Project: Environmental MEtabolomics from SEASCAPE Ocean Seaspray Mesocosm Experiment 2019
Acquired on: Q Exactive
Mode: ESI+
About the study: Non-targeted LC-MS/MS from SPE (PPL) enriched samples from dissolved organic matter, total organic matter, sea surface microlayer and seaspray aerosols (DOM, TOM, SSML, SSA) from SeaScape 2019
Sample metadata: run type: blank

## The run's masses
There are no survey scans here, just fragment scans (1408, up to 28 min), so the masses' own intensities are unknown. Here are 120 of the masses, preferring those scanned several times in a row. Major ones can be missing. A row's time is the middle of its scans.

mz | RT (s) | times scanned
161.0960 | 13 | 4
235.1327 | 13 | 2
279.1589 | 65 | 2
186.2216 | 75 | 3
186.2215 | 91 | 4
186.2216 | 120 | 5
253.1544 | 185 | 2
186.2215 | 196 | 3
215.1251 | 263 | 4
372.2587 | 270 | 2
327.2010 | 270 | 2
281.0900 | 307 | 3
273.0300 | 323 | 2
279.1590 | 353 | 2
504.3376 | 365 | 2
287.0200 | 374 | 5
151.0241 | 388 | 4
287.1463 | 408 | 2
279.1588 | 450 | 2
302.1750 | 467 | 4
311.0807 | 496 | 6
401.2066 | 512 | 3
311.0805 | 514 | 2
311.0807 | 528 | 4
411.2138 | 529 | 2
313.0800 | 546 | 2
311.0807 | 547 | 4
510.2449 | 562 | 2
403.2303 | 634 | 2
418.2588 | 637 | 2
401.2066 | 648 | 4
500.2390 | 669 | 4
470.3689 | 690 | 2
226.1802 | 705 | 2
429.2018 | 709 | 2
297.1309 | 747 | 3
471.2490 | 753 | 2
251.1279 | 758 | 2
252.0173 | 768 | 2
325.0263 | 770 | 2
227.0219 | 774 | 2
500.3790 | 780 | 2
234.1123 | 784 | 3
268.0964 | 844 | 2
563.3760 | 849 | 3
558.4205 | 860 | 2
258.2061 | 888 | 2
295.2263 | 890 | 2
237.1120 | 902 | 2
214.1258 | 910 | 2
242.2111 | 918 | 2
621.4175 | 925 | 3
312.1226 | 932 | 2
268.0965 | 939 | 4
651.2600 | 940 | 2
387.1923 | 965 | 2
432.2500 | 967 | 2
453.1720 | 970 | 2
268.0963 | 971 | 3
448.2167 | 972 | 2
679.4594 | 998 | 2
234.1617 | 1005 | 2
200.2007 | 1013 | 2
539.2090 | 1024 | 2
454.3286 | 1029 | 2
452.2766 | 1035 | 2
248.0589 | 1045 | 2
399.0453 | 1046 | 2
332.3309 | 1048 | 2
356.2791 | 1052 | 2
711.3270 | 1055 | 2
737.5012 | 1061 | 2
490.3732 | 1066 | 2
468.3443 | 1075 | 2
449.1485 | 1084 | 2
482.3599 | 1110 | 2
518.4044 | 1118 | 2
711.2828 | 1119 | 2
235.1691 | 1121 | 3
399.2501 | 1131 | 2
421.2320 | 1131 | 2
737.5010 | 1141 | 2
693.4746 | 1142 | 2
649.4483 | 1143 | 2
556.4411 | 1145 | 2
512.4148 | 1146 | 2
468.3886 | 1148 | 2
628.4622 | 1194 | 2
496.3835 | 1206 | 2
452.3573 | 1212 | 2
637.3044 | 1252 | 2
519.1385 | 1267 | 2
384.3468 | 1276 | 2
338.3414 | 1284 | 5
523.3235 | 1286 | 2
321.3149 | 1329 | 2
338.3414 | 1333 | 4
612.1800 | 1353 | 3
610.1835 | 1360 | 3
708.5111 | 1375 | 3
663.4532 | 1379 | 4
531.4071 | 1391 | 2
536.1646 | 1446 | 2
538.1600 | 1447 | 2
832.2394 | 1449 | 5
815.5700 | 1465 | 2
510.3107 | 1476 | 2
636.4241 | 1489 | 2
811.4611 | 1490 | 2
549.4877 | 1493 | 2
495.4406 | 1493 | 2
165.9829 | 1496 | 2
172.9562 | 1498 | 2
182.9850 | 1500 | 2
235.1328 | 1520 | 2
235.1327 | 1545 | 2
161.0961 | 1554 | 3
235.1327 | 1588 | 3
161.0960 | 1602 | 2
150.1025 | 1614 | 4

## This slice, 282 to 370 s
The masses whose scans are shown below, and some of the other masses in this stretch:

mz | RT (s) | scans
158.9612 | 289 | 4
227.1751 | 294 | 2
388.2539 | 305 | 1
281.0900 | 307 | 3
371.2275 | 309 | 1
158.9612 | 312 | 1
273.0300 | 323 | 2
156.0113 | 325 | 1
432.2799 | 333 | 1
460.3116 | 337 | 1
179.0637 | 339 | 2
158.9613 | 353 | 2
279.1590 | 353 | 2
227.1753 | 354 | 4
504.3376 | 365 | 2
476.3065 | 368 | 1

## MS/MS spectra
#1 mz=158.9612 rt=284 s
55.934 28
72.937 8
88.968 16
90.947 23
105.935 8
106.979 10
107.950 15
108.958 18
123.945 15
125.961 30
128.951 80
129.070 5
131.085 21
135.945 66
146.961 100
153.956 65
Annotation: Reads as inorganic or metal-containing ion. Confidence 0.80.

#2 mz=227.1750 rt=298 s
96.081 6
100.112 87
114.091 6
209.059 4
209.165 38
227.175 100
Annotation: Ion formula probably C12H23N2O2+. This ion alone may not settle the call. Confidence 0.86.
Peak assignments: m/z 96.081 C6H10N+ (C6H13NO2 lost); m/z 100.112 C6H14N+ (C6H9NO2 lost); m/z 114.091 C6H12NO+ (C6H11NO lost); m/z 209.165 C12H21N2O+ (H2O lost); m/z 227.175 C12H23N2O2+ precursor

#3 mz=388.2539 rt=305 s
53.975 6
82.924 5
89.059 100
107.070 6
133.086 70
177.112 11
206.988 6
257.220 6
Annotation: C16H34O9, seen as [M+NH4]+; assigned to Octaethylene glycol, OCCOCCOCCOCCOCCOCCOCCOCCO. Confidence 0.90. Likely class: Organooxygen compounds.
Peak assignments: m/z 89.059 C4H9O2+ (*CCOCCO); m/z 107.070 C4H11O3+ (*OCCOCCO); m/z 133.086 C6H13O3+ (*CCOCCOCCO); m/z 177.112 C8H17O4+ (*CCOCCOCCOCCO)
Chance of each structure for C16H34O9 [M+NH4]+: Octaethylene glycol, OCCOCCOCCOCCOCCOCCOCCOCCO, p=0.90; something else, p=0.10

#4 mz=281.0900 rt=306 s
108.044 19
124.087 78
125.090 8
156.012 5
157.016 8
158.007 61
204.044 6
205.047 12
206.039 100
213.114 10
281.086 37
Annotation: Small ions: 124.087 C6H10N3+, 108.044 C6H6NO+. No confident formula. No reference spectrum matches.

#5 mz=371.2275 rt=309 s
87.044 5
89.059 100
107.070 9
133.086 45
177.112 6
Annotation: Elutes with scan 3, and together they fit one molecule, C16H34O9, as [M+NH4]+ there and [M+H]+ here. Likely Octaethylene glycol, OCCOCCOCCOCCOCCOCCOCCOCCO (C16H34O9, [M+H]+). Confidence 0.78. Likely class: Organooxygen compounds.
Peak assignments: m/z 87.044 C4H7O2+; m/z 89.059 C4H9O2+ (*CCOCCO); m/z 107.070 C4H11O3+ (*OCCOCCO); m/z 133.086 C6H13O3+ (*CCOCCOCCO); m/z 177.112 C8H17O4+ (*CCOCCOCCOCCO)
Chance of each structure for C16H34O9 [M+H]+: Octaethylene glycol, OCCOCCOCCOCCOCCOCCOCCOCCO, p=0.78; something else, p=0.22

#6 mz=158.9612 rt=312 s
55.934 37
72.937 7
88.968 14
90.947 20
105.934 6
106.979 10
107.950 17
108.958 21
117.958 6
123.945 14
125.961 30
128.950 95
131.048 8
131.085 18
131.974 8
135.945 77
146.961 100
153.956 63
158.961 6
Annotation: Reads as inorganic or metal-containing ion. Confidence 0.80.

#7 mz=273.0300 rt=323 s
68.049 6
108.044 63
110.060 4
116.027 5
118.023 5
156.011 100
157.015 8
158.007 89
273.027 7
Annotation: Small ions: 108.044 C6H6NO+, 68.049 C4H6N+. No confident formula. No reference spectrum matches.

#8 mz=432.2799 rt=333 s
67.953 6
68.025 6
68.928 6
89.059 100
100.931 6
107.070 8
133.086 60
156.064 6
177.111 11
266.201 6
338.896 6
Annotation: Likely Nonaethylene glycol, OCCOCCOCCOCCOCCOCCOCCOCCOCCO (C18H38O10, [M+NH4]+). Confidence 0.84.
Peak assignments: m/z 89.059 C4H9O2+ (*CCOCCO); m/z 107.070 C4H11O3+ (*OCCOCCO); m/z 133.086 C6H13O3+ (*CCOCCOCCO); m/z 177.111 C8H17O4+ (*CCOCCOCCOCCO)
Chance of each structure for C18H38O10 [M+NH4]+: Nonaethylene glycol, OCCOCCOCCOCCOCCOCCOCCOCCOCCO, p=0.84; something else, p=0.16

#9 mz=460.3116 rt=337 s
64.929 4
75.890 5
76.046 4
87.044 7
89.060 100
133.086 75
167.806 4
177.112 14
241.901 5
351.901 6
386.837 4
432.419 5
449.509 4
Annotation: Ion C20H46NO10+, likely [M+NH4]+ of C20H42O10; structure open. Confidence 0.96.
Peak assignments: m/z 87.044 C4H7O2+; m/z 89.060 C4H9O2+; m/z 133.086 C6H13O3+; m/z 177.112 C8H17O4+
Chance of each structure for C20H42O10 [M+NH4]+: OCCOCCOCCOCCOCCCCOCCOCCOCCOCCO, p=0.48; PEG-10EO, CCOCCOCCOCCOCCOCCOCCOCCOCCOCCO, p=0.08; something else, p=0.44

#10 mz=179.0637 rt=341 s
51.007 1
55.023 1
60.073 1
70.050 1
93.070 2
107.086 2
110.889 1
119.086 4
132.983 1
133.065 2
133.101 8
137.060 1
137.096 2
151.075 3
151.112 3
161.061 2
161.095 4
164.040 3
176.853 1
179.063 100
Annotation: Small ions: 119.086 C9H11+, 93.070 C7H9+. No confident formula. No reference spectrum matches.

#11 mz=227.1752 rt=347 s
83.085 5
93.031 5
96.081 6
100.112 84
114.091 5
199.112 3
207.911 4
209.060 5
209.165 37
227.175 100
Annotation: Ion C12H23N2O2+, likely [M+H]+ of C12H22N2O2; structure open. Confidence 0.81.
Peak assignments: m/z 83.085 C6H11+ (C6H12N2O2 lost); m/z 96.081 C6H10N+ (C6H13NO2 lost); m/z 100.112 C6H14N+ (C6H9NO2 lost); m/z 114.091 C6H12NO+ (C6H11NO lost); m/z 209.165 C12H21N2O+ (H2O lost); m/z 227.175 C12H23N2O2+ precursor
Chance of each structure for C12H22N2O2 [M+H]+: 1,8-diazacyclotetradecane-2,7-dione, O=C1CCCCC(=O)NCCCCCCN1, p=0.37; something else, p=0.63

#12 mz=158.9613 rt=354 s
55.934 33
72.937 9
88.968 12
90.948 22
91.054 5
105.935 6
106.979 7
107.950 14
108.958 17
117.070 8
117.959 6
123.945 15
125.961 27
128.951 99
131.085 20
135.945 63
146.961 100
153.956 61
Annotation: Reads as salt cluster ion. Confidence 0.80.

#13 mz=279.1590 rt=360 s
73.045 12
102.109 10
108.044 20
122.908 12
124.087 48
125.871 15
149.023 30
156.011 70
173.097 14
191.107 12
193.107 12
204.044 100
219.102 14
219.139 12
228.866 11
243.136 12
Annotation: Ion formula probably C16H23O4+. A better scan would help confirm this.

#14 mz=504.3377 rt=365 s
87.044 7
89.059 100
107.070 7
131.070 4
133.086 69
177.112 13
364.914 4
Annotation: [M+NH4]+ of C22H46O11; best candidate, uncertain: CCOCCOCCOCCOCCOCCOCCOCCOCCOCCOCCO. Confidence 0.62. Likely class: Organooxygen compounds.
Peak assignments: m/z 87.044 C4H7O2+; m/z 89.059 C4H9O2+; m/z 107.070 C4H11O3+; m/z 131.070 C6H11O3+; m/z 133.086 C6H13O3+; m/z 177.112 C8H17O4+
Chance of each structure for C22H46O11 [M+NH4]+: CCOCCOCCOCCOCCOCCOCCOCCOCCOCCOCCO, p=0.62; OCCOCCOCCOCCOCCCCOCCOCCOCCOCCOCCO, p=0.03; something else, p=0.35

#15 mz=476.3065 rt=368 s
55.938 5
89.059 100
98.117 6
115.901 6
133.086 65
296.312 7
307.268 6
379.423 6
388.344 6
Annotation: Likely decaethylene glycol, OCCOCCOCCOCCOCCOCCOCCOCCOCCOCCO (C20H42O11, [M+NH4]+). Confidence 0.80.
Peak assignments: m/z 89.059 C4H9O2+ (*CCOCCO); m/z 133.086 C6H13O3+ (*CCOCCOCCO)
Chance of each structure for C20H42O11 [M+NH4]+: decaethylene glycol, OCCOCCOCCOCCOCCOCCOCCOCCOCCOCCO, p=0.80; COC(COCCOCCOCCOCCOCCOCCOCCOCCO)OC, p=0.04; something else, p=0.16

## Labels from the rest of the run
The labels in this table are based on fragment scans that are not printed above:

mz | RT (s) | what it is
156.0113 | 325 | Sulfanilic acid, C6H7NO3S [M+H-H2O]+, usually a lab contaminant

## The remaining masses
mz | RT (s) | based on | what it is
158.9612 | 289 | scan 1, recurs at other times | probably an inorganic or metal-containing ion (perhaps background, or a peak's tail)
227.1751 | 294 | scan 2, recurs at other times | tentatively C12H23N2O2+ (perhaps background, or a peak's tail)
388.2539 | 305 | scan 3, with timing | probably [M+NH4]+ of the molecule that gives 371.2275 (likely Octaethylene glycol), usually a lab contaminant
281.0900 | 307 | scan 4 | unknown
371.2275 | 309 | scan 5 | likely Octaethylene glycol, C16H34O9 [M+H]+, usually a lab contaminant
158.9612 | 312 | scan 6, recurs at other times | probably an inorganic or metal-containing ion (perhaps background, or a peak's tail)
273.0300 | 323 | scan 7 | unknown
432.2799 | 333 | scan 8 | likely Nonaethylene glycol, C18H38O10 [M+NH4]+, usually a lab contaminant
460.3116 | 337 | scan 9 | probably C20H42O10 [M+NH4]+
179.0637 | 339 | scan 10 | unknown
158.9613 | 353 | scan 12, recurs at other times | probably a salt cluster ion (perhaps background, or a peak's tail)
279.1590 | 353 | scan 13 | tentatively C16H23O4+
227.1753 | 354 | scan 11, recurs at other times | probably C12H22N2O2 [M+H]+ (perhaps background, or a peak's tail)
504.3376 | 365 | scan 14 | tentatively CCOCCOCCOCCOCCOCCOCCOCCOCCOCCOCCO, C22H46O11 [M+NH4]+, usually a lab contaminant
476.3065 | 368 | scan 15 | likely decaethylene glycol, C20H42O11 [M+NH4]+, usually a lab contaminant

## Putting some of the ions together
- At 309 s, 2 masses probably come from one molecule, likely Octaethylene glycol (C16H34O9), usually a lab contaminant: 371.2275 [M+H]+ and 388.2539 [M+NH4]+.